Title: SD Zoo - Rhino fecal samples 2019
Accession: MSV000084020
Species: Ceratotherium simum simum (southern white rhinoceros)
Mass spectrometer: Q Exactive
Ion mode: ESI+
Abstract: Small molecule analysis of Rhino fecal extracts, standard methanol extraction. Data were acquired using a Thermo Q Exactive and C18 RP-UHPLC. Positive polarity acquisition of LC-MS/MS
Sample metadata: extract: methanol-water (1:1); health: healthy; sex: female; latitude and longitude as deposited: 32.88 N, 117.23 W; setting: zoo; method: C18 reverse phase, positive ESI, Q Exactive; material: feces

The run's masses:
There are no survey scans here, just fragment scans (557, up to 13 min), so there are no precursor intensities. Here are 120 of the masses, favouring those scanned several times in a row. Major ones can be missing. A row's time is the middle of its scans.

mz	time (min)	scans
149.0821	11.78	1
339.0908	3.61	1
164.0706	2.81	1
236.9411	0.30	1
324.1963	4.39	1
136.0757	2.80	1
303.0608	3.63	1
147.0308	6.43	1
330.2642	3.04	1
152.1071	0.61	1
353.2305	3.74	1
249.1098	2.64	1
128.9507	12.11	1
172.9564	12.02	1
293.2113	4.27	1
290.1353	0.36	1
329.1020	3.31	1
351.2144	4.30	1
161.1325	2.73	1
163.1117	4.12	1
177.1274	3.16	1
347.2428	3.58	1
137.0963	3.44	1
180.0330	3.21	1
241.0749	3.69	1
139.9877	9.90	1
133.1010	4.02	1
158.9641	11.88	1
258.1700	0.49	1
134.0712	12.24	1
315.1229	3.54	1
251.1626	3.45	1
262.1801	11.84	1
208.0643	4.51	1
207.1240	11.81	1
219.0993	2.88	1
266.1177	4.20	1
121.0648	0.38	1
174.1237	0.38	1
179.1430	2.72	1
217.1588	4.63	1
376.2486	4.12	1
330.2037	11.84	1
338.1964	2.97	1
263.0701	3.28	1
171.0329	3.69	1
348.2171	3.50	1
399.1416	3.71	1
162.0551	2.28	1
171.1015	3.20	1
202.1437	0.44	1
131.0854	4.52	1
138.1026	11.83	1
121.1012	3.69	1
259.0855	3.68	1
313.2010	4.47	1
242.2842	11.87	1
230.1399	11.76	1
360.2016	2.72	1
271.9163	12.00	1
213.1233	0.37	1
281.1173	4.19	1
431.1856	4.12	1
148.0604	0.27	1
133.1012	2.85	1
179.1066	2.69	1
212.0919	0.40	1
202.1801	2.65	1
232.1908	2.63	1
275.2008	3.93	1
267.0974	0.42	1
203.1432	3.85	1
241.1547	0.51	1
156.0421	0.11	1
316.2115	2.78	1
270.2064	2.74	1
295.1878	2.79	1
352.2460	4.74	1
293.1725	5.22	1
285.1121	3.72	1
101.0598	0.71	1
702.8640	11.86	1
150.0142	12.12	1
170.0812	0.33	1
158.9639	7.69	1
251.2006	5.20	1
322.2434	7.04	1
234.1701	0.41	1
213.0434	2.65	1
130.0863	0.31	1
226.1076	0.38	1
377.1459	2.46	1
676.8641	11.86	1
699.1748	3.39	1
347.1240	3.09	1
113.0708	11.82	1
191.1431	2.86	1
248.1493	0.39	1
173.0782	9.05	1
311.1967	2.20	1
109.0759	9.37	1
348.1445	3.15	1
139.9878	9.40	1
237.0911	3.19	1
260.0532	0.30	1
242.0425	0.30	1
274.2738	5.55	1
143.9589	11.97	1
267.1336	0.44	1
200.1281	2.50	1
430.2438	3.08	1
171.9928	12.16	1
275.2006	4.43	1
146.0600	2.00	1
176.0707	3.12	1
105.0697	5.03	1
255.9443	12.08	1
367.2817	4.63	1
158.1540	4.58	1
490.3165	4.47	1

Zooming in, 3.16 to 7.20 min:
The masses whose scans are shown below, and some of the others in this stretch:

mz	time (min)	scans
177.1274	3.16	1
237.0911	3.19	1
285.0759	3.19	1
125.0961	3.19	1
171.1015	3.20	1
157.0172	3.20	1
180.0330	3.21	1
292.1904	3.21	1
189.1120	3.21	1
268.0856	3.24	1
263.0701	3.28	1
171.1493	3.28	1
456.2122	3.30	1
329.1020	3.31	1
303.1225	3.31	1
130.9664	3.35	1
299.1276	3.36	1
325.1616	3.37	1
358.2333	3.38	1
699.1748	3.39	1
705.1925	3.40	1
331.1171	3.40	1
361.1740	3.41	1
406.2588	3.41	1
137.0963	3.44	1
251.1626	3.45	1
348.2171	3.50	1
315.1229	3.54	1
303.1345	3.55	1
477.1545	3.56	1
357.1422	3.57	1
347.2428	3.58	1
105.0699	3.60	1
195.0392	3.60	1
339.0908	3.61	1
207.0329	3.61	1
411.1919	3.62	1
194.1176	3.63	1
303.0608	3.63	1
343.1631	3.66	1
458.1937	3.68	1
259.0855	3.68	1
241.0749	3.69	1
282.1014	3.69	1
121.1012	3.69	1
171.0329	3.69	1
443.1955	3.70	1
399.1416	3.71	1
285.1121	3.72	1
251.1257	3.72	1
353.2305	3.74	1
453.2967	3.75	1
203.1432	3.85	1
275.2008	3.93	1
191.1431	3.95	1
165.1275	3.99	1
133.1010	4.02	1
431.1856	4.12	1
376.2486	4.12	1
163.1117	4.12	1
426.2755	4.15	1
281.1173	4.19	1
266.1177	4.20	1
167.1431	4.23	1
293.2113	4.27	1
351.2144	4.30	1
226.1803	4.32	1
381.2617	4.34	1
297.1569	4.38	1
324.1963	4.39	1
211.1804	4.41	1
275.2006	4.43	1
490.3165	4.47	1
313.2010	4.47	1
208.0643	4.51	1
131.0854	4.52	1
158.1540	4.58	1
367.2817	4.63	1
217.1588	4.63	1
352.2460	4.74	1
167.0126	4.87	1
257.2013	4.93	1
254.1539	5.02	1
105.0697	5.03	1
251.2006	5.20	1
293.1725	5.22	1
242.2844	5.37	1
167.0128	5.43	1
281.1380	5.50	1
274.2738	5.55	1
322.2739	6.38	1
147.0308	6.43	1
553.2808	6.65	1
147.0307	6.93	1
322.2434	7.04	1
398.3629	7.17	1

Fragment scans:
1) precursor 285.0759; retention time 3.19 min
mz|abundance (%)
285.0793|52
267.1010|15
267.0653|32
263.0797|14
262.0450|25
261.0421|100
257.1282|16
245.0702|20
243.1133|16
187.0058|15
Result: Mass differences fit H2O to 267.0653.

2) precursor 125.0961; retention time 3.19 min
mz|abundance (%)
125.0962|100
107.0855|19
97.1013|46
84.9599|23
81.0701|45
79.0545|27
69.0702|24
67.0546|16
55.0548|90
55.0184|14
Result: Ion C8H13O+, likely [M+H]+ of C8H12O; structure open. (p = 0.79).
Assigned peaks:
m/z 55.0184 C3H3O+ loss of C5H10
m/z 55.0548 C4H7+ loss of C4H6O
m/z 67.0546 C5H7+ loss of C3H6O
m/z 69.0702 C5H9+ loss of C3H4O
m/z 79.0545 C6H7+ loss of C2H6O
m/z 81.0701 C6H9+ loss of C2H4O
m/z 97.1013 C7H13+ loss of CO
m/z 107.0855 C8H11+ loss of H2O
m/z 125.0962 C8H13O+ (precursor)

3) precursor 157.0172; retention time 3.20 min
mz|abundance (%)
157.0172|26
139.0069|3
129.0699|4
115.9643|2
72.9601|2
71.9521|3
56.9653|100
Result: Likely inorganic or metal-containing ion. (p = 0.80)

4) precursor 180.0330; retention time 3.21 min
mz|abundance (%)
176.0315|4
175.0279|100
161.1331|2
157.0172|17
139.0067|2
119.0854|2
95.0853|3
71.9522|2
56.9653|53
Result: Likely calcium adduct ion: CaC7H10NO2+. (p = 0.60)

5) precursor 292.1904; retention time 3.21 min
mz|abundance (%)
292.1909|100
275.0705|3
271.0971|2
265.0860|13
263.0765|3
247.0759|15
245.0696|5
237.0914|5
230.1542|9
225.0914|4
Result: Unassigned.

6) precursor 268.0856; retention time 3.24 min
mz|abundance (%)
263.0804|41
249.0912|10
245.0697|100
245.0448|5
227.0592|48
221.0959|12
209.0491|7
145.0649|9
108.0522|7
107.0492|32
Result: Likely metal adduct ion. (p = 0.62)

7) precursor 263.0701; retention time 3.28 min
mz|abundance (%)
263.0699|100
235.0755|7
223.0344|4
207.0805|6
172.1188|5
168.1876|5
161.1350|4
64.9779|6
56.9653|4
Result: Best ion formula, uncertain: C17H11O3+.

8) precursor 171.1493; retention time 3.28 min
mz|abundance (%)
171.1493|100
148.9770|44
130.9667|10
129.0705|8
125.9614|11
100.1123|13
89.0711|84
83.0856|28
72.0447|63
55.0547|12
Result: Tentatively 3-Cyclohexyl-1,1-dimethylurea, CN(C)C(=O)NC1CCCCC1 or a related isomer (C9H18N2O, [M+H]+). (p = 0.55).
Candidates for C9H18N2O [M+H]+, with the chance of each:
3-Cyclohexyl-1,1-dimethylurea, CN(C)C(=O)NC1CCCCC1 (0.46)
something else (0.54)
Assigned peaks:
m/z 55.0547 C4H7+ loss of C5H12N2O
m/z 72.0447 C3H6NO+ loss of C6H13N
m/z 83.0856 C6H11+ loss of C3H8N2O
m/z 89.0711 C3H9N2O+ loss of C6H10
m/z 100.1123 C6H14N+ loss of C3H5NO
m/z 171.1493 C9H19N2O+ (precursor)

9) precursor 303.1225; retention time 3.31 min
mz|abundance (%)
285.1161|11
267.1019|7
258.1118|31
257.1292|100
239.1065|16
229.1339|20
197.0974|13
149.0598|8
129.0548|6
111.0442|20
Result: Best ion formula, uncertain: C17H19O5+. This ion alone may not settle the call. Some main peaks are unassigned, so the spectrum may be mixed.

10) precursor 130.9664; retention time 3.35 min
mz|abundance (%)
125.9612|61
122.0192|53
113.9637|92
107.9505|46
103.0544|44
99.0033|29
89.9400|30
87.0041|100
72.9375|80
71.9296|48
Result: Likely iron adduct ion: FeC2H5NO2+. (p = 0.97)

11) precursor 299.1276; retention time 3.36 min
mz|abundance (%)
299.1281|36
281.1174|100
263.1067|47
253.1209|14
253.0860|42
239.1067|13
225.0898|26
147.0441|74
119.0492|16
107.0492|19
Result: Likely Enterolactone, O=C1OCC(Cc2cccc(O)c2)C1Cc1cccc(O)c1 (C18H18O4, [M+H]+). (p = 0.74).
Candidates for C18H18O4 [M+H]+, with the chance of each:
Enterolactone, O=C1OCC(Cc2cccc(O)c2)C1Cc1cccc(O)c1 (0.74)
something else (0.26)
Assigned peaks:
m/z 107.0492 C7H7O+ from *Cc1cccc(O)c1
m/z 119.0492 C8H7O+ loss of C10H12O3
m/z 147.0441 C9H7O2+ loss of C9H12O2
m/z 239.1067 C16H15O2+ loss of C2H4O2
m/z 253.0860 C16H13O3+ loss of C2H6O
m/z 263.1067 C18H15O2+ loss of 2 H2O
m/z 281.1174 C18H17O3+ loss of H2O
m/z 299.1281 C18H19O4+ (precursor)

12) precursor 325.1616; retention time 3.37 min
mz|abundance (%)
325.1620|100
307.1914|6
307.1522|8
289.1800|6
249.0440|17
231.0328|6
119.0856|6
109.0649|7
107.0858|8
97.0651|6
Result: Best ion formula, uncertain: C15H26NaO6+. A better scan would help confirm this.

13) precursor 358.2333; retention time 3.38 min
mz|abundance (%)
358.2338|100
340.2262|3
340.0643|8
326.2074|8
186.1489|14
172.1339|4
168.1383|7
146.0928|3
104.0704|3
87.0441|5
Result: Best ion formula, uncertain: C17H32N3O5+. A better scan would help confirm this. (p = 0.79).
Assigned peaks:
m/z 87.0441 C4H7O2+
m/z 104.0704 C4H10NO2+
m/z 146.0928 C5H12N3O2+
m/z 168.1383 C10H18NO+ loss of C7H14N2O4
m/z 172.1339 C9H18NO2+ loss of C8H14N2O3
m/z 186.1489 C10H20NO2+ loss of C7H12N2O3
m/z 326.2074 C16H28N3O4+ loss of CH4O
m/z 358.2338 C17H32N3O5+ (precursor)

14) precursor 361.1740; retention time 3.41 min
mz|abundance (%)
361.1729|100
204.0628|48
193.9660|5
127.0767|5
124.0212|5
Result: Best ion formula, uncertain: C17H26N2NaO5+. A better scan would help confirm this. (p = 0.86).
Assigned peaks:
m/z 204.0628 C9H11NNaO3+ loss of C8H15NO2
m/z 361.1729 C17H26N2NaO5+ (precursor)

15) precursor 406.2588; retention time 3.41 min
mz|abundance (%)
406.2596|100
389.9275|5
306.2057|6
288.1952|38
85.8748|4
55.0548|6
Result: Best ion formula, uncertain: C23H36NO5+. A better scan would help confirm this. (p = 0.86).
Assigned peaks:
m/z 55.0548 C4H7+
m/z 288.1952 C18H26NO2+ loss of C5H10O3
m/z 306.2057 C18H28NO3+ loss of C5H8O2
m/z 406.2596 C23H36NO5+ (precursor)

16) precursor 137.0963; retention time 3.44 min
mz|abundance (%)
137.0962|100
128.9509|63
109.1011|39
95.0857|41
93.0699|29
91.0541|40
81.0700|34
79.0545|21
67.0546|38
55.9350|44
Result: Ion formula C9H13O+; adduct and structure open. (p = 1.00).
Assigned peaks:
m/z 67.0546 C5H7+ loss of C4H6O
m/z 79.0545 C6H7+ loss of C3H6O
m/z 81.0700 C6H9+ loss of C3H4O
m/z 91.0541 C7H7+ loss of C2H6O
m/z 93.0699 C7H9+ loss of C2H4O
m/z 95.0857 C7H11+ loss of C2H2O
m/z 109.1011 C8H13+ loss of CO
m/z 137.0962 C9H13O+ (precursor)

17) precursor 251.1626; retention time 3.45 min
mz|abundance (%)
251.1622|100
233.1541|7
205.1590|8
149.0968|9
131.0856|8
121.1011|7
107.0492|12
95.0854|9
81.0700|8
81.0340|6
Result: Best ion formula, uncertain: C13H24NaO3+. A better scan would help confirm this. (p = 0.69).
Candidates for C13H24O3 [M+Na]+, with the chance of each:
menthyl lactate, CC1CCC(C(C)C)C(OC(=O)C(C)O)C1 (0.21)
something else (0.79)
Assigned peaks:
m/z 81.0340 C5H5O+
m/z 81.0700 C6H9+ loss of C7H15NaO3
m/z 95.0854 C7H11+ loss of C6H13NaO3
m/z 107.0492 C7H7O+
m/z 121.1011 C9H13+
m/z 131.0856 C10H11+
m/z 149.0968 C10H13O+
m/z 251.1622 C13H24NaO3+ (precursor)

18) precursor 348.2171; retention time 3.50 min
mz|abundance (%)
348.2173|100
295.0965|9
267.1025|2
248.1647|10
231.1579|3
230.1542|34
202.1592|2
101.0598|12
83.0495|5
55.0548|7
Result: Best ion formula, uncertain: C20H30NO4+. (p = 0.89).
Candidates for C20H30NO4 [M]+, with the chance of each:
O=C(O)CCCCCCCC=Cc1cccc[n+]1CCCCC(=O)O (in silico) (0.13)
O=C(O)CCCCCCCC=Cc1ccc[n+](CCCCC(=O)O)c1 (in silico) (0.04)
something else (0.83)
Assigned peaks:
m/z 55.0548 C4H7+
m/z 83.0495 C5H7O+
m/z 101.0598 C5H9O2+
m/z 202.1592 C14H20N+ loss of C6H10O4
m/z 230.1542 C15H20NO+ loss of C5H10O3
m/z 248.1647 C15H22NO2+ loss of C5H8O2
m/z 348.2173 C20H30NO4+ (precursor)

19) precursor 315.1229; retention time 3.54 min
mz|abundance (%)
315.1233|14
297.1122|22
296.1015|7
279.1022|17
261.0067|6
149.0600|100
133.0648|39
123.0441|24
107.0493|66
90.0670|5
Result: Ion C18H19O5+, likely [M+H]+ of C18H18O5; structure open. (p = 0.99). Class: Furanoid lignans.
Candidates for C18H18O5 [M+H]+, with the chance of each:
4-Hydroxyenterolactone, O=C1OCC(Cc2cccc(O)c2)C1Cc1ccc(O)c(O)c1 (0.23)
4'-Hydroxyenterolactone, O=C1OCC(Cc2ccc(O)c(O)c2)C1Cc1cccc(O)c1 (0.20)
5-Hydroxyenterolactone, O=C1OCC(Cc2cccc(O)c2)C1Cc1cc(O)cc(O)c1 (0.06)
2'-Hydroxyenterolactone, O=C1OCC(Cc2cccc(O)c2O)C1Cc1cccc(O)c1 (0.05)
something else (0.46)
Assigned peaks:
m/z 107.0493 C7H7O+
m/z 123.0441 C7H7O2+ loss of C11H12O3
m/z 133.0648 C9H9O+ loss of C9H10O4
m/z 149.0600 C9H9O2+ loss of C9H10O3
m/z 279.1022 C18H15O3+ loss of 2 H2O
m/z 297.1122 C18H17O4+ loss of H2O
m/z 315.1233 C18H19O5+ (precursor)

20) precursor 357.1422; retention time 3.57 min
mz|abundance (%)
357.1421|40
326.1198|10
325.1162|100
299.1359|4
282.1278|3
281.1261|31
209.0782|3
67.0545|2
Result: Ion C17H22N2NaO5+, likely [M+Na]+ of C17H22N2O5; structure open. (p = 0.80). Class: Carboxylic acids and derivatives.
Assigned peaks:
m/z 281.1261 C15H18N2NaO2+ loss of C2H4O3
m/z 325.1162 C16H18N2NaO4+ loss of CH4O
m/z 357.1421 C17H22N2NaO5+ (precursor)

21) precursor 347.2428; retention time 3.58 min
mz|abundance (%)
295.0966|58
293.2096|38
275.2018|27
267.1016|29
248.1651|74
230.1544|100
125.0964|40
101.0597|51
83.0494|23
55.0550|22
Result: Best ion formula, uncertain: C18H35O6+. A better scan would help confirm this.

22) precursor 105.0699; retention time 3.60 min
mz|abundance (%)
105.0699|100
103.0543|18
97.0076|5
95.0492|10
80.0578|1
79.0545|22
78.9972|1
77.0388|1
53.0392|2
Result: Ion formula C8H9+; adduct and structure open.

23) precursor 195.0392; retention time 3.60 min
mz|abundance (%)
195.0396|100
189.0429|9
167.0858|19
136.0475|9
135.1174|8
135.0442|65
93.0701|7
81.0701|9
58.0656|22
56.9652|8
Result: Not annotated.

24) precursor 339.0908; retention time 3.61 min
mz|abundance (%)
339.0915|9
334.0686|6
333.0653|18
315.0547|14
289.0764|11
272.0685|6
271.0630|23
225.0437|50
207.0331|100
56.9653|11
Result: Likely siloxane background ion. (p = 0.95)

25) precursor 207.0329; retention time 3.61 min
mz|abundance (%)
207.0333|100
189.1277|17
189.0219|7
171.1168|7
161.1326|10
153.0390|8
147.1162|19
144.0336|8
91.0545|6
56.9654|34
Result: Mass differences fit H2O to 189.0219. By mass alone: 91.0545 C7H7+. Possible markers: 91.0545 (benzyl or tropylium).

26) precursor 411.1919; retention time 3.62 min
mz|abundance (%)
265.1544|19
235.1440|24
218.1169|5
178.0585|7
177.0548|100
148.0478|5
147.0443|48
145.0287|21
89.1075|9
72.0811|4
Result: Likely COc1cc(C=CC(=O)NCCCCNC(=O)C=Cc2ccc(O)cc2)ccc1O (C23H26N2O5, [M+H]+). (p = 0.72). Class: Cinnamic acids and derivatives.
Candidates for C23H26N2O5 [M+H]+, with the chance of each:
COc1cc(C=CC(=O)NCCCCNC(=O)C=Cc2ccc(O)cc2)ccc1O (0.72)
Coumaroyl feruloylputrescine, COc1cc(C=CC(=O)N(CCCCN)C(=O)C=Cc2ccc(O)cc2)ccc1O (0.04)
something else (0.24)
Assigned peaks:
m/z 89.1075 C4H13N2+
m/z 145.0287 C9H5O2+
m/z 147.0443 C9H7O2+ coumaroyl acylium
m/z 177.0548 C10H9O3+ feruloyl acylium
m/z 218.1169 C13H16NO2+ from *CCCCNC(=O)C=Cc1ccc(O)cc1
m/z 235.1440 C13H19N2O2+ from *NCCCCNC(=O)C=Cc1ccc(O)cc1
m/z 265.1544 C14H21N2O3+ loss of C9H6O2

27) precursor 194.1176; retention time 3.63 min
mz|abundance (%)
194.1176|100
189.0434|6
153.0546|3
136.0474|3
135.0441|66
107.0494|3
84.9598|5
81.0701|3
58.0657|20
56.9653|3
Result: Tentatively (4-carboxyphenyl)methyl-trimethylazanium, C[N+](C)(C)Cc1ccc(C(=O)O)cc1 (C11H16NO2, [M]+). (p = 0.55).
Candidates for C11H16NO2 [M]+, with the chance of each:
(4-carboxyphenyl)methyl-trimethylazanium, C[N+](C)(C)Cc1ccc(C(=O)O)cc1 (0.55)
(3-carboxyphenyl)methyl-trimethylazanium, C[N+](C)(C)Cc1cccc(C(=O)O)c1 (0.06)
something else (0.39)
Assigned peaks:
m/z 58.0657 C3H8N+ loss of C8H8O2
m/z 81.0701 C6H9+ loss of C5H7NO2
m/z 135.0441 C8H7O2+ loss of C3H9N
m/z 194.1176 C11H16NO2+ (precursor)

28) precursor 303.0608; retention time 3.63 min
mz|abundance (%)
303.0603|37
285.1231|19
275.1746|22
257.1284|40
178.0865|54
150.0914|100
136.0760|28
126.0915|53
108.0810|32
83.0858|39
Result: By mass alone: 136.0760 C8H10NO+, 108.0810 C7H10N+, 83.0858 C6H11+. Possible markers: 136.0760 (tyrosine immonium).

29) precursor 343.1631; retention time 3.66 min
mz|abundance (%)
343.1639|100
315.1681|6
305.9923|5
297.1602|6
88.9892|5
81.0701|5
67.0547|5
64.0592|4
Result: Best ion formula, uncertain: C17H24N2NaO4+.

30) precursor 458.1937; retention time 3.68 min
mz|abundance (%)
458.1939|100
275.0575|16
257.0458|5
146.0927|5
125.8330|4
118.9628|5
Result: By mass alone: 146.0927 C5H12N3O2+. Tentative formulas, best first: C24H24N7O3+ 0.14.

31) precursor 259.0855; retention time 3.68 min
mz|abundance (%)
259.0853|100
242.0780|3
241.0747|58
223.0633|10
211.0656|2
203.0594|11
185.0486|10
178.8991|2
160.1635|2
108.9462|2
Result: Likely metal adduct ion. (p = 0.90)

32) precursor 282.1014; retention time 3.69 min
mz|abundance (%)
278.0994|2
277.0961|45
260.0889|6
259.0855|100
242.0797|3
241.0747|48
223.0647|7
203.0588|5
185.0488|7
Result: Likely metal adduct ion. (p = 0.75)

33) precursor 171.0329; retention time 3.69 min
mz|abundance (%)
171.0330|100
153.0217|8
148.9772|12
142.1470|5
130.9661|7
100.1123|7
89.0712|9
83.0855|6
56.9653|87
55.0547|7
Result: By mass alone: 55.0547 C4H7+.

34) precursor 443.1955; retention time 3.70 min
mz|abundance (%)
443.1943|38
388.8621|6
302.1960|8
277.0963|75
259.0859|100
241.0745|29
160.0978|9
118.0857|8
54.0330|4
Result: Tentative formulas, best first: C19H31N4O6S+ 0.17.

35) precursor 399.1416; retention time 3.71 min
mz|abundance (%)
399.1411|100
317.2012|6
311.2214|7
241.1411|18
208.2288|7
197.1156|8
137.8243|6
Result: Ion C20H24NaO7+, likely [M+Na]+ of C20H24O7; structure open.

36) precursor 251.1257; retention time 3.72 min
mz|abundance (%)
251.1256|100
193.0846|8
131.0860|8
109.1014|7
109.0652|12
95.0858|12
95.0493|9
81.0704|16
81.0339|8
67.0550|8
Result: Ion C12H20NaO4+, likely [M+Na]+ of C12H20O4; structure open. (p = 0.73).
Assigned peaks:
m/z 67.0550 C5H7+ loss of C7H13NaO4
m/z 81.0339 C5H5O+ loss of C7H15NaO3
m/z 81.0704 C6H9+ loss of C6H11NaO4
m/z 95.0493 C6H7O+ loss of C6H13NaO3
m/z 95.0858 C7H11+ loss of C5H9NaO4
m/z 109.0652 C7H9O+ loss of C5H11NaO3
m/z 109.1014 C8H13+ loss of C4H7NaO4
m/z 131.0860 C10H11+
m/z 193.0846 C9H14NaO3+ loss of C3H6O
m/z 251.1256 C12H20NaO4+ (precursor)

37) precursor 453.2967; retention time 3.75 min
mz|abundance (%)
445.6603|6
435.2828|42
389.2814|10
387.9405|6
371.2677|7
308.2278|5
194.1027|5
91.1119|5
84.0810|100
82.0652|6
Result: Mass differences fit CH2O2 + H2O to 389.2814. By mass alone: 84.0810 C5H10N+, 82.0652 C5H8N+. Possible markers: 84.0810 (lysine or pipecolate immonium).

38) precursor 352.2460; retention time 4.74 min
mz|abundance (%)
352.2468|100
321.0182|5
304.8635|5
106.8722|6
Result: Best ion formula, uncertain: C18H35NNaO4+. This ion alone may not settle the call.

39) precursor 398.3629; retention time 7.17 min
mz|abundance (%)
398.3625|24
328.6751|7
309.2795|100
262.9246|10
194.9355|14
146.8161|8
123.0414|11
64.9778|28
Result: Best ion formula, uncertain: C24H48NO3+. (p = 0.83).
Assigned peaks:
m/z 309.2795 C20H37O2+ loss of C4H11NO
m/z 398.3625 C24H48NO3+ (precursor)

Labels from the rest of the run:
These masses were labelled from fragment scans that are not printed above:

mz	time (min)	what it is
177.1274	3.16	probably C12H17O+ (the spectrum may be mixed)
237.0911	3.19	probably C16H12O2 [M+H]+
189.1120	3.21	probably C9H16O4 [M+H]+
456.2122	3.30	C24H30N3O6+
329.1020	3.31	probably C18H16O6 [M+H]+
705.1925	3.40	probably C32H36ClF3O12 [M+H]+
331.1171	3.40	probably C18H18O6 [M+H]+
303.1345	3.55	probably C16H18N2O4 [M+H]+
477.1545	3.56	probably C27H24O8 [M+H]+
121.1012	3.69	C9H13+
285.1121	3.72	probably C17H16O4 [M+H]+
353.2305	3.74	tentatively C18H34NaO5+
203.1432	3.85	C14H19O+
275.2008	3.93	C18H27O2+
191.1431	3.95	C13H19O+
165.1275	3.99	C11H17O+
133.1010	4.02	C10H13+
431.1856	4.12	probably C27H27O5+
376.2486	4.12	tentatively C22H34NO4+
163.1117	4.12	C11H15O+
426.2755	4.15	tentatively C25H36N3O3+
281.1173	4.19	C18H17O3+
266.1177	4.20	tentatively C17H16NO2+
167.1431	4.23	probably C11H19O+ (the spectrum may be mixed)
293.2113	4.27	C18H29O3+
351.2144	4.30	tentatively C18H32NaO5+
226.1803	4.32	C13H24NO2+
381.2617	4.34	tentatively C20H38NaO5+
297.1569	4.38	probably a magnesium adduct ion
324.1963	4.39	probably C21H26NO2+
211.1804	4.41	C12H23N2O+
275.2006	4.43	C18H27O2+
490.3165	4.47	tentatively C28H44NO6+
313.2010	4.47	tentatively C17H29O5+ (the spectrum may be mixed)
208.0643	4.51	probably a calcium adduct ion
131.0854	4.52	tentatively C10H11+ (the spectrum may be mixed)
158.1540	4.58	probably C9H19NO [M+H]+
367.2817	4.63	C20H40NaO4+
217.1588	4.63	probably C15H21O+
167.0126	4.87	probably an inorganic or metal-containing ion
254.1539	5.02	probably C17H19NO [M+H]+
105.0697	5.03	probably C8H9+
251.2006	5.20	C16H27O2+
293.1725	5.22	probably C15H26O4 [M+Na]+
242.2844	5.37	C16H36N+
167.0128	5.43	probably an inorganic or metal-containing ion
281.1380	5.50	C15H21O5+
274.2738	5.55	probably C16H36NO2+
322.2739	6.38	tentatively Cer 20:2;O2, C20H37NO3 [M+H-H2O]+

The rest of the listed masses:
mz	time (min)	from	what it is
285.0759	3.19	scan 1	unassigned
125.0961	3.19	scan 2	probably C8H12O [M+H]+
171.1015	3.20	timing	probably [M+H-H2O]+ of the molecule that gives 189.1120 (C9H16O4)
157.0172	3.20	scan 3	probably an inorganic or metal-containing ion
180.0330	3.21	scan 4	probably a calcium adduct ion
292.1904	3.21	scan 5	unassigned
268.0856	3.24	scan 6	probably a metal adduct ion
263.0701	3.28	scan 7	tentatively C17H11O3+
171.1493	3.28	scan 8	tentatively 3-Cyclohexyl-1,1-dimethylurea or an isomer, C9H18N2O [M+H]+
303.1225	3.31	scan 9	tentatively C17H19O5+ (the spectrum may be mixed)
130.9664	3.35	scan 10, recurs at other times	probably an iron adduct ion (perhaps background, or a peak's tail)
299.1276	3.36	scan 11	likely Enterolactone, C18H18O4 [M+H]+
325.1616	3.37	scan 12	tentatively C15H26NaO6+
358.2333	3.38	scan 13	tentatively C17H32N3O5+
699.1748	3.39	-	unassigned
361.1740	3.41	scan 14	tentatively C17H26N2NaO5+
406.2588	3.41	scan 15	tentatively C23H36NO5+
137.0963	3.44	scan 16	C9H13O+
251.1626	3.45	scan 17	tentatively C13H24NaO3+
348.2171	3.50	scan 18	tentatively C20H30NO4+
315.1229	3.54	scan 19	probably C18H18O5 [M+H]+
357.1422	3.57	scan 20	probably C17H22N2O5 [M+Na]+
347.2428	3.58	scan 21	tentatively C18H35O6+
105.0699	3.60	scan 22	probably C8H9+
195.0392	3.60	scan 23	unassigned
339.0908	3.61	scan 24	probably a siloxane background ion
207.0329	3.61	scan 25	unassigned
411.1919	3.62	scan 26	likely COc1cc(C=CC(=O)NCCCCNC(=O)C=Cc2ccc(O)cc2)ccc1O, C23H26N2O5 [M+H]+
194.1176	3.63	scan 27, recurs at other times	tentatively (4-carboxyphenyl)methyl-trimethylazanium, C11H16NO2 [M]+, usually a lab contaminant (perhaps background, or a peak's tail)
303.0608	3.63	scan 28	unassigned
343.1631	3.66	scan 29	tentatively C17H24N2NaO4+
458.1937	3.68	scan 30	unassigned
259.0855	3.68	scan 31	probably a metal adduct ion
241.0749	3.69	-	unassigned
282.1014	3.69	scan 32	probably a metal adduct ion
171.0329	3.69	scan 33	unassigned
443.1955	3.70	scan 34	unassigned
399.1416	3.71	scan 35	probably C20H24O7 [M+Na]+
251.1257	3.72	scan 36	probably C12H20O4 [M+Na]+
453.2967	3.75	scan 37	unassigned
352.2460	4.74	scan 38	tentatively C18H35NNaO4+
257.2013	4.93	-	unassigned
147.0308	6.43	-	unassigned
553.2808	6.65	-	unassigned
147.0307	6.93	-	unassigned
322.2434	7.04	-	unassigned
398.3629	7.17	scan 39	tentatively C24H48NO3+

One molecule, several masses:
- At 3.21 min, 2 masses probably come from one molecule, C9H16O4: 189.1120 [M+H]+ and 171.1015 [M+H-H2O]+.